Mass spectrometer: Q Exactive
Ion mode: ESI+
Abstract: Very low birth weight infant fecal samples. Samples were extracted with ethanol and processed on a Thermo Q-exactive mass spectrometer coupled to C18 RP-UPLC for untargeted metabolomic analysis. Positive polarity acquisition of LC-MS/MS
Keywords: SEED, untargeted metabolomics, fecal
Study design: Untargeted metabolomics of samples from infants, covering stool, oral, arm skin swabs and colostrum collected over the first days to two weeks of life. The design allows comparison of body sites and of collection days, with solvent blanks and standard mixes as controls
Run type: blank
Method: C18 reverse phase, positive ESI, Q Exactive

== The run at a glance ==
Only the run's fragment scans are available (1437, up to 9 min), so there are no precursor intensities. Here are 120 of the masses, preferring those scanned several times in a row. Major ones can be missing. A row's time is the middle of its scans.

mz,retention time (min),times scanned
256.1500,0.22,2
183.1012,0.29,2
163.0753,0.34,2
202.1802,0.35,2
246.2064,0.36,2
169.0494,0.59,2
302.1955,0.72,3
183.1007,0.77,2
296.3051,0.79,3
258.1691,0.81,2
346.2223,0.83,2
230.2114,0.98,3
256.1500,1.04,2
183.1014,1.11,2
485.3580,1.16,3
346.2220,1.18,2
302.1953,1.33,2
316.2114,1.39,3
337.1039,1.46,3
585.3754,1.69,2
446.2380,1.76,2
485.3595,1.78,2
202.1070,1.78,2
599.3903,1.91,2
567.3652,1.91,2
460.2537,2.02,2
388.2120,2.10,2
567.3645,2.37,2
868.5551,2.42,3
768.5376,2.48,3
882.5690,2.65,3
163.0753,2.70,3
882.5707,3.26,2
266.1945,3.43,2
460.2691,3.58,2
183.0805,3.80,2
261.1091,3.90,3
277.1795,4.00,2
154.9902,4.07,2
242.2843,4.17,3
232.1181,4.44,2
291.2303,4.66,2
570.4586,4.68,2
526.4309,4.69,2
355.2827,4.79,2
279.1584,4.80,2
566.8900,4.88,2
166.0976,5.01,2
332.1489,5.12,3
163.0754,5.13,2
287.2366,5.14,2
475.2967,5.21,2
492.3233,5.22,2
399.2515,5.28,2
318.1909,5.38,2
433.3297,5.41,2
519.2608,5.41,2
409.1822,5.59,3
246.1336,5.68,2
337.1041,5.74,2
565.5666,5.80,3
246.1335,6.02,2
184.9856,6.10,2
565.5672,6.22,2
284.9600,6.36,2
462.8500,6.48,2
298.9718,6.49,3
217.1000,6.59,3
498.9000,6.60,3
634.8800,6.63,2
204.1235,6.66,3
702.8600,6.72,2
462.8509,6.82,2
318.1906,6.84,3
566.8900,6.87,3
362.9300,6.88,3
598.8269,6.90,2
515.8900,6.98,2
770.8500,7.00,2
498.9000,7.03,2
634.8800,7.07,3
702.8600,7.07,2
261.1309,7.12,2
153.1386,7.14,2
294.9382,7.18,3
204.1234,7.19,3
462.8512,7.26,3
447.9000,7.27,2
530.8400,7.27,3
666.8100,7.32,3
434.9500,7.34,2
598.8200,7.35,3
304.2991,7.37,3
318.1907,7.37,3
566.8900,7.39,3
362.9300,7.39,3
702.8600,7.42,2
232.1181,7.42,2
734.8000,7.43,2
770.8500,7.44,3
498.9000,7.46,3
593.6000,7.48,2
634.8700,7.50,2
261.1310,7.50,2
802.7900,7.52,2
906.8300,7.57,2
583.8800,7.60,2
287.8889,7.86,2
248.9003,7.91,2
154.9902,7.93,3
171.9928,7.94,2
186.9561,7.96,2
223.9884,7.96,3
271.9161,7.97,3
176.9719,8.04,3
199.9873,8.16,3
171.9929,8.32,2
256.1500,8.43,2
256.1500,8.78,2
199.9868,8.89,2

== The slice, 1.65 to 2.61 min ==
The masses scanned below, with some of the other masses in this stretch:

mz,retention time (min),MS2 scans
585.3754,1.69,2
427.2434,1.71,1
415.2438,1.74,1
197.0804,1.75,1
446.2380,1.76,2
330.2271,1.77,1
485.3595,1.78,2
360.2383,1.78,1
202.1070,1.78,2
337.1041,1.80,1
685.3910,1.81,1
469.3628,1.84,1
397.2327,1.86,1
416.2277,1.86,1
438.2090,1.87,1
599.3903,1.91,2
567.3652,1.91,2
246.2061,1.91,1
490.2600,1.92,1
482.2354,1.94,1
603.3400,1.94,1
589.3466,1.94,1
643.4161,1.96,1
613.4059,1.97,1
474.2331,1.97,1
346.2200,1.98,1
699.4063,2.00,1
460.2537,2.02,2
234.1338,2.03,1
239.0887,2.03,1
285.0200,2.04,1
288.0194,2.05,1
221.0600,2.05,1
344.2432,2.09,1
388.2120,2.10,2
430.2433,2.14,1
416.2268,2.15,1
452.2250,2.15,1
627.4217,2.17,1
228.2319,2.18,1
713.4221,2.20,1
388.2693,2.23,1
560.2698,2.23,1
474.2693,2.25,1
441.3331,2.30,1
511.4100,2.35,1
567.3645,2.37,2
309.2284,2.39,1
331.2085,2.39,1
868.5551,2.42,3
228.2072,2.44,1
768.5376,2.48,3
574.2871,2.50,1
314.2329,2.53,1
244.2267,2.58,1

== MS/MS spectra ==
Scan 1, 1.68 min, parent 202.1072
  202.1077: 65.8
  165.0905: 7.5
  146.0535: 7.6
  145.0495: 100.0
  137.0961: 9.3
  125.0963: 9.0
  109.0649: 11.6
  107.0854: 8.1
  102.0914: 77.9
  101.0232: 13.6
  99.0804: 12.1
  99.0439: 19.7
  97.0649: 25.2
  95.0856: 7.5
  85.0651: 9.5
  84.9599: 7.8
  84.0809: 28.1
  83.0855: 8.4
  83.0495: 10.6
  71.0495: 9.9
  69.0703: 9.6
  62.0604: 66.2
The ion is C9H16NO4+.
Peaks: 62.0604 = C2H8NO+; 69.0703 = C5H9+; 71.0495 = C4H7O+; 83.0495 = C5H7O+; 83.0855 = C6H11+; 84.0809 = C5H10N+; 85.0651 = C5H9O+; 95.0856 = C7H11+; 97.0649 = C6H9O+; 99.0439 = C5H7O2+; 99.0804 = C6H11O+; 101.0232 = C4H5O3+; 102.0914 = C5H12NO+; 107.0854 = C8H11+; 109.0649 = C7H9O+; 125.0963 = C8H13O+; 145.0495 = C6H9O4+; 202.1077 = C9H16NO4+ precursor

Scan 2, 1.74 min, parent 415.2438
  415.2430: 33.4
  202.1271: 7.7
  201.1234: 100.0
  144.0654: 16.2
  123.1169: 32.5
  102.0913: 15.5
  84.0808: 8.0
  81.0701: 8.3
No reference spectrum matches. Formula candidates: C20H35N2O7+ 0.19. Small ions: 84.0808 C5H10N+.

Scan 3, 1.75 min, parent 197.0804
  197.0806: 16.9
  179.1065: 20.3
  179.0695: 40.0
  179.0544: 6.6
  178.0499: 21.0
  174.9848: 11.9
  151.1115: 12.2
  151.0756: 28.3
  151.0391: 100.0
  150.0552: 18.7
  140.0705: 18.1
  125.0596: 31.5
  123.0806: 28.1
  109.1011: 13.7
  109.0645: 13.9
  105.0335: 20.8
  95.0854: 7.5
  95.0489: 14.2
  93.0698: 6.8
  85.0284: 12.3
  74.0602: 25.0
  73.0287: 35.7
The ion is C10H13O4+.
Peaks: 73.0287 = C3H5O2+; 85.0284 = C4H5O2+; 93.0698 = C7H9+; 95.0489 = C6H7O+; 95.0854 = C7H11+; 105.0335 = C7H5O+; 109.0645 = C7H9O+; 109.1011 = C8H13+; 123.0806 = C8H11O+; 125.0596 = C7H9O2+; 151.0391 = C8H7O3+; 151.0756 = C9H11O2+; 179.0695 = C10H11O3+; 197.0806 = C10H13O4+ precursor

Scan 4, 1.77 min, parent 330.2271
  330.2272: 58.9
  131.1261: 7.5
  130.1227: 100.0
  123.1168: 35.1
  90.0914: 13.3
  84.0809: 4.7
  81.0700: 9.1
Ion C17H32NO5+, likely [M+H]+ of C17H31NO5; structure open.
Peaks: 81.0700 = C6H9+; 84.0809 = C5H10N+; 90.0914 = C4H12NO+; 123.1168 = C9H15+; 130.1227 = C7H16NO+; 330.2272 = C17H32NO5+ precursor

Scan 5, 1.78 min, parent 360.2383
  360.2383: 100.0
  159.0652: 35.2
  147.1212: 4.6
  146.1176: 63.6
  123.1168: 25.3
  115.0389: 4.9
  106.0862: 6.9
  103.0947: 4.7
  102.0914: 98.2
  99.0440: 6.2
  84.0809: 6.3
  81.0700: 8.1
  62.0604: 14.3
Ion C18H34NO6+, likely [M+H]+ of C18H33NO6; structure open.
Candidates for C18H33NO6 [M+H]+, with the chance of each: COC(=O)CCC(=O)OC1CC(C)(C)N(OCC(C)(C)O)C(C)(C)C1: 0.04; CC(C)(O)CON1C(C)(C)CC(OC(=O)CCCC(=O)O)CC1(C)C: 0.03; CC1(C)CC(O)CC(C)(C)N1CCOCCOC(=O)CCCC(=O)O (in silico): 0.03; other: 0.90
Peaks: 62.0604 = C2H8NO+; 81.0700 = C6H9+; 84.0809 = C5H10N+; 99.0440 = C5H7O2+; 102.0914 = C5H12NO+; 106.0862 = C4H12NO2+; 115.0389 = C5H7O3+; 123.1168 = C9H15+; 146.1176 = C7H16NO2+; 159.0652 = C7H11O4+; 360.2383 = C18H34NO6+ precursor

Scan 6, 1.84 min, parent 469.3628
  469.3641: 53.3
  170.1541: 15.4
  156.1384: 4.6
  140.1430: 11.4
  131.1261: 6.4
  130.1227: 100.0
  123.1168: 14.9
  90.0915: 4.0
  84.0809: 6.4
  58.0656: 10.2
Tentative composition C26H49N2O5+.
Peaks: 58.0656 = C3H8N+; 84.0809 = C5H10N+; 90.0915 = C4H12NO+; 123.1168 = C9H15+; 130.1227 = C7H16NO+; 140.1430 = C9H18N+; 156.1384 = C9H18NO+; 170.1541 = C10H20NO+; 469.3641 = C26H49N2O5+ precursor

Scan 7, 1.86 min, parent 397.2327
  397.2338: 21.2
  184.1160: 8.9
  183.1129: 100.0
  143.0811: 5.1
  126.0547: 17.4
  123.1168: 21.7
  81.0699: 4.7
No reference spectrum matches. Formula candidates: C20H33N2O6+ 0.09.

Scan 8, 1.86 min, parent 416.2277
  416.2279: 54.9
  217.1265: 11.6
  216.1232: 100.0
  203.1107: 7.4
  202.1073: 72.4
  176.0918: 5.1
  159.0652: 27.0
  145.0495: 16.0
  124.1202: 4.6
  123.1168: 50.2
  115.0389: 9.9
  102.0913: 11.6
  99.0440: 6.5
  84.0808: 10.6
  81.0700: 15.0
Ion C20H34NO8+, likely [M+H]+ of C20H33NO8; structure open.
Candidates for C20H33NO8 [M+H]+, with the chance of each: COC(=O)CCC(=O)OCCN1C(C)(C)CC(OC(=O)CCC(=O)O)CC1(C)C (in silico): 0.17; other: 0.83
Peaks: 81.0700 = C6H9+; 84.0808 = C5H10N+; 99.0440 = C5H7O2+; 102.0913 = C5H12NO+; 115.0389 = C5H7O3+; 123.1168 = C9H15+; 145.0495 = C6H9O4+; 159.0652 = C7H11O4+; 176.0918 = C7H14NO4+; 202.1073 = C9H16NO4+; 216.1232 = C10H18NO4+; 416.2279 = C20H34NO8+ precursor

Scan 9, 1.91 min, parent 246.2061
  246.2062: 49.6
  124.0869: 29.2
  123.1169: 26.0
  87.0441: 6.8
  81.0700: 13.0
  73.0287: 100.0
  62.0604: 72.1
The ion is C13H28NO3+.
Peaks: 62.0604 = C2H8NO+; 73.0287 = C3H5O2+; 81.0700 = C6H9+; 87.0441 = C4H7O2+; 123.1169 = C9H15+; 246.2062 = C13H28NO3+ precursor

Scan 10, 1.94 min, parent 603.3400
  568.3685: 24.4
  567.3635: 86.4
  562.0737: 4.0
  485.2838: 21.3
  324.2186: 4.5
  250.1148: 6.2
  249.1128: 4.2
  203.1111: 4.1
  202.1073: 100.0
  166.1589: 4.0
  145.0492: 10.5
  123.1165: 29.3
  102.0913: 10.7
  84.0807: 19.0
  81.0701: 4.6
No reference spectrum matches. Formula: undetermined. Mass differences fit HCl to 567.3635. Small ions: 84.0807 C5H10N+.

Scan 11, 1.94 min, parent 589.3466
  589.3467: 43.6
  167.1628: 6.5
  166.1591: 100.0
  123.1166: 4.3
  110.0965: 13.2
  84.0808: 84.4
Ion C30H50N2NaO8+, likely [M+Na]+ of C30H50N2O8; structure open. Another ion of the same compound would help confirm this.
Peaks: 84.0808 = C5H10N+; 110.0965 = C7H12N+; 123.1166 = C9H15+; 166.1591 = C11H20N+; 589.3467 = C30H50N2NaO8+ precursor

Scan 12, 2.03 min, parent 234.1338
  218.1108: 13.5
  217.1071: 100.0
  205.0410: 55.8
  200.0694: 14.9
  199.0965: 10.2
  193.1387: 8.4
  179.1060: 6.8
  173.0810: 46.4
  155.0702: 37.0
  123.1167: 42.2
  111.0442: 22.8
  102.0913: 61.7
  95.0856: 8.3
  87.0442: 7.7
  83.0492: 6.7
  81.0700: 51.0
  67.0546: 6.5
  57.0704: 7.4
The ion is C10H20NO5+.
Peaks: 57.0704 = C4H9+; 67.0546 = C5H7+; 81.0700 = C6H9+; 83.0492 = C5H7O+; 87.0442 = C4H7O2+; 95.0856 = C7H11+; 111.0442 = C6H7O2+; 123.1167 = C9H15+; 155.0702 = C8H11O3+; 173.0810 = C8H13O4+; 199.0965 = C10H15O4+; 217.1071 = C10H17O5+

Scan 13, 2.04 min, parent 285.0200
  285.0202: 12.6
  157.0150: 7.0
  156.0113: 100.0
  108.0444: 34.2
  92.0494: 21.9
Level 2: Sulfachloropyridazine | C10H9ClN4O2S | [M+H]+ | c1cc(S(=O)(=O)Nc2ccc(Cl)nn2)ccc1N The isomer Sulfaclozine (Nc1ccc(S(=O)(=O)Nc2cncc(Cl)n2)cc1) fits about as well.
Peaks: 92.0494 = C6H6N+; 108.0444 = C6H6NO+; 156.0113 = C6H6NO2S+; 285.0202 = C10H10ClN4O2S+ precursor

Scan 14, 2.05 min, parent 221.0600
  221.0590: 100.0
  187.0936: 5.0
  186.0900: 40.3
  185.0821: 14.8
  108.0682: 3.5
Ion C10H10ClN4+, likely [M+H]+ of C10H9ClN4; structure open.
Candidates for C10H9ClN4 [M+H]+, with the chance of each: 4-N-(6-chloropyridazin-3-yl)benzene-1,4-diamine, Nc1ccc(Nc2ccc(Cl)nn2)cc1: 0.25; 4-N-(5-chloropyrimidin-2-yl)benzene-1,4-diamine, Nc1ccc(Nc2ncc(Cl)cn2)cc1: 0.04; Nc1ccc(Nc2nccc(Cl)n2)cc1 (in silico): 0.03; other: 0.68
Peaks: 185.0821 = C10H9N4+; 221.0590 = C10H10ClN4+ precursor

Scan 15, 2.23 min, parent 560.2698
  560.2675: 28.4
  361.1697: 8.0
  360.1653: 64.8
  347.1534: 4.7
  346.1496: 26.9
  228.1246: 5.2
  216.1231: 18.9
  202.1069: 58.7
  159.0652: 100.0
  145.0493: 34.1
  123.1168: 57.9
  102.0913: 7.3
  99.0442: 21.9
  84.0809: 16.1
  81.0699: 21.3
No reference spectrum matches. Formula candidates: C26H42NO12+ 0.21. Small ions: 84.0809 C5H10N+.

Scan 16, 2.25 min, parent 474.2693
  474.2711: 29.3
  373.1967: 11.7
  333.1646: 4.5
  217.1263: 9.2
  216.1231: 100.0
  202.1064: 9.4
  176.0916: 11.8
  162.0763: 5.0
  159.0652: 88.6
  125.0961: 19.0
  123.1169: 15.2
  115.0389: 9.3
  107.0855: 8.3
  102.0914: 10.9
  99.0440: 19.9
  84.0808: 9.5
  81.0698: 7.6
Ion C23H40NO9+, likely [M+H]+ of C23H39NO9; structure open. This scan alone may not settle the call.
Candidates for C23H39NO9 [M+H]+, with the chance of each: COC(=O)CCC(=O)OCCOCCN1C(C)(C)CC(OC(=O)CCC(=O)OC)CC1(C)C (in silico): 0.18; other: 0.82
Peaks: 81.0698 = C6H9+; 84.0808 = C5H10N+; 99.0440 = C5H7O2+; 102.0914 = C5H12NO+; 107.0855 = C8H11+; 115.0389 = C5H7O3+; 123.1169 = C9H15+; 125.0961 = C8H13O+; 159.0652 = C7H11O4+; 162.0763 = C6H12NO4+; 176.0916 = C7H14NO4+; 202.1064 = C9H16NO4+; 216.1231 = C10H18NO4+; 474.2711 = C23H40NO9+ precursor

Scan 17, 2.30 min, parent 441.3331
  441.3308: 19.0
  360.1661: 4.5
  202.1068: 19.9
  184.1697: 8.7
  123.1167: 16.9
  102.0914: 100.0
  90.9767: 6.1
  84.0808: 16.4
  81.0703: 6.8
Ion C24H45N2O5+, likely [M+H]+ of C24H44N2O5; structure open.
Candidates for C24H44N2O5 [M+H]+, with the chance of each: CC1(C)CC(OC(=O)CCC(=O)OC2CC(C)(C)N(CCO)C(C)(C)C2)CC(C)(C)N1 (in silico): 0.16; other: 0.84
Peaks: 81.0703 = C6H9+; 84.0808 = C5H10N+; 102.0914 = C5H12NO+; 123.1167 = C9H15+; 184.1697 = C11H22NO+; 202.1068 = C9H16NO4+; 441.3308 = C24H45N2O5+ precursor

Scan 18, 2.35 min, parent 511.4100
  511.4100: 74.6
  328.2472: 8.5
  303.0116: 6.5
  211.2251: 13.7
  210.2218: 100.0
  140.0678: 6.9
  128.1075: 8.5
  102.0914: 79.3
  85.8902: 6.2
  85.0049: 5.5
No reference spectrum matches. Formula candidates: C29H55N2O5+ 0.23.

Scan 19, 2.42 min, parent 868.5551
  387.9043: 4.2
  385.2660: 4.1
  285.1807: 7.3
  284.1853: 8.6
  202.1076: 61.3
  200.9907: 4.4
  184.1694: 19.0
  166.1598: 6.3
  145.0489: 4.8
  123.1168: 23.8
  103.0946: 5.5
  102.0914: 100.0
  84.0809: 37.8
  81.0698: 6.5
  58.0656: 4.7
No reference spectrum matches. Formula: undetermined. Small ions: 166.1598 C11H20N+, 84.0809 C5H10N+.

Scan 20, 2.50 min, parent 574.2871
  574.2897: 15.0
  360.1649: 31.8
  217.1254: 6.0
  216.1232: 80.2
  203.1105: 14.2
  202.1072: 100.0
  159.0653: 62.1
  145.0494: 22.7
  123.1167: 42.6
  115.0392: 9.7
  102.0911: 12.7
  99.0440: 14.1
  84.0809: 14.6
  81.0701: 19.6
Ion C28H40N5O8+, likely [2M+NH4]+ of C14H18N2O4; structure open. Another ion of the same compound would help confirm this.
Peaks: 81.0701 = C6H9+; 84.0809 = C5H10N+; 99.0440 = C5H7O2+; 102.0911 = C5H12NO+; 115.0392 = C5H7O3+; 123.1167 = C9H15+; 574.2897 = C28H40N5O8+ precursor

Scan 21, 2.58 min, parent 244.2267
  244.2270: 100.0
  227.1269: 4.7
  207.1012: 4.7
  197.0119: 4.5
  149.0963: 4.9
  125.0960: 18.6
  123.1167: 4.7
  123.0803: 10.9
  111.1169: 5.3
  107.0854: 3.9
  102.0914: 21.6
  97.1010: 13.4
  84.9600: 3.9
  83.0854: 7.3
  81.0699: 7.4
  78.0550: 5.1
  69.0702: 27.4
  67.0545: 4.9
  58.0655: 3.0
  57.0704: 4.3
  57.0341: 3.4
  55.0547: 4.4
Tentative composition C14H30NO2+.
Peaks: 55.0547 = C4H7+; 57.0341 = C3H5O+; 57.0704 = C4H9+; 58.0655 = C3H8N+; 67.0545 = C5H7+; 69.0702 = C5H9+; 78.0550 = C2H8NO2+; 81.0699 = C6H9+; 83.0854 = C6H11+; 97.1010 = C7H13+; 102.0914 = C5H12NO+; 107.0854 = C8H11+; 111.1169 = C8H15+; 123.0803 = C8H11O+; 123.1167 = C9H15+; 125.0960 = C8H13O+; 244.2270 = C14H30NO2+ precursor

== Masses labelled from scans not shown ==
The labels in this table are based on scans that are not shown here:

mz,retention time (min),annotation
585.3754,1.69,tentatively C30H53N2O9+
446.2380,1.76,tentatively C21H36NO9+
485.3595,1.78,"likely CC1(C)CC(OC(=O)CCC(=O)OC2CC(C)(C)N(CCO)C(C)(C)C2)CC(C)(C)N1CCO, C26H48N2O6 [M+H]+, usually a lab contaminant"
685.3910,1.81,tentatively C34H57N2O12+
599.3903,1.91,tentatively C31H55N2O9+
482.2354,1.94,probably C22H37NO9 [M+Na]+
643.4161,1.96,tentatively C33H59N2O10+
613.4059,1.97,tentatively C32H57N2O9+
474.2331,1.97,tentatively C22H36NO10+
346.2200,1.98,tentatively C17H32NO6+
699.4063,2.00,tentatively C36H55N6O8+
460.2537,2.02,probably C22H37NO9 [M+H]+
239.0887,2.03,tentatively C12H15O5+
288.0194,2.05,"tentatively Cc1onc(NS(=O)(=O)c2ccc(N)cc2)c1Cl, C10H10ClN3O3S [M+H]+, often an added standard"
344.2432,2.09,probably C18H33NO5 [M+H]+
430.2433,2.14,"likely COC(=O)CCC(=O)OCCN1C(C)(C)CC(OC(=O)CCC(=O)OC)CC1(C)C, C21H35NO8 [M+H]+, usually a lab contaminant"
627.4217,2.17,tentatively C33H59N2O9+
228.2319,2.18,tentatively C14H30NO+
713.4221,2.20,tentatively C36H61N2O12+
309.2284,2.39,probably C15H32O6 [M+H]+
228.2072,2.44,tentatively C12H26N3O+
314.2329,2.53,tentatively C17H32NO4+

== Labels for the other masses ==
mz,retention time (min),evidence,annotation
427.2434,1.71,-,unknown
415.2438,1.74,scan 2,unknown
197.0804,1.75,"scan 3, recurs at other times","C10H13O4+ (perhaps background, or a peak's tail)"
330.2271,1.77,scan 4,probably C17H31NO5 [M+H]+
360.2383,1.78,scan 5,probably C18H33NO6 [M+H]+
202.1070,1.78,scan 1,C9H16NO4+
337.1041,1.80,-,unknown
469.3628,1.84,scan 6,tentatively C26H49N2O5+
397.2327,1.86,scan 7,unknown
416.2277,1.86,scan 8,probably C20H33NO8 [M+H]+
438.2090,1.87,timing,probably [M+Na]+ of the molecule that gives 416.2277 (C20H33NO8)
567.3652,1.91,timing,probably [M+H]+ of the molecule that gives 589.3466 (C30H50N2O8)
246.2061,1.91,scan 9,C13H28NO3+
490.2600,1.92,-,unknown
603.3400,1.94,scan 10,unknown
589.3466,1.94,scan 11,probably C30H50N2O8 [M+Na]+
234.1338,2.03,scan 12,C10H20NO5+
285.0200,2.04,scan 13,"putatively Sulfachloropyridazine or an isomer, C10H9ClN4O2S [M+H]+, often an added standard"
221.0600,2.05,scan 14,probably C10H9ClN4 [M+H]+
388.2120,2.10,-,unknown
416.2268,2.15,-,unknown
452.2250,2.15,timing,"probably [M+Na]+ of the molecule that gives 430.2433 (C21H35NO8), usually a lab contaminant"
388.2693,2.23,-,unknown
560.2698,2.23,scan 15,unknown
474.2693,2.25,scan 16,probably C23H39NO9 [M+H]+
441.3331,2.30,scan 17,probably C24H44N2O5 [M+H]+
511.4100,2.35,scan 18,unknown
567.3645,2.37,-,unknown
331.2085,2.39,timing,probably [M+Na]+ of the molecule that gives 309.2284 (C15H32O6)
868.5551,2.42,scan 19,unknown
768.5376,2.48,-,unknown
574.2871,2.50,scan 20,probably C14H18N2O4 [2M+NH4]+
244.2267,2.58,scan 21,tentatively C14H30NO2+

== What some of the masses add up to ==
- At 1.86 min, 2 masses probably come from one molecule, C20H33NO8: 416.2277 [M+H]+ and 438.2090 [M+Na]+.
- At 1.94 min, 2 masses probably come from one molecule, C30H50N2O8: 589.3466 [M+Na]+ and 567.3652 [M+H]+.
- At 2.14 min, 2 masses probably come from one molecule, likely COC(=O)CCC(=O)OCCN1C(C)(C)CC(OC(=O)CCC(=O)OC)CC1(C)C (C21H35NO8), usually a lab contaminant: 430.2433 [M+H]+ and 452.2250 [M+Na]+.
- At 2.39 min, 2 masses probably come from one molecule, C15H32O6: 309.2284 [M+H]+ and 331.2085 [M+Na]+.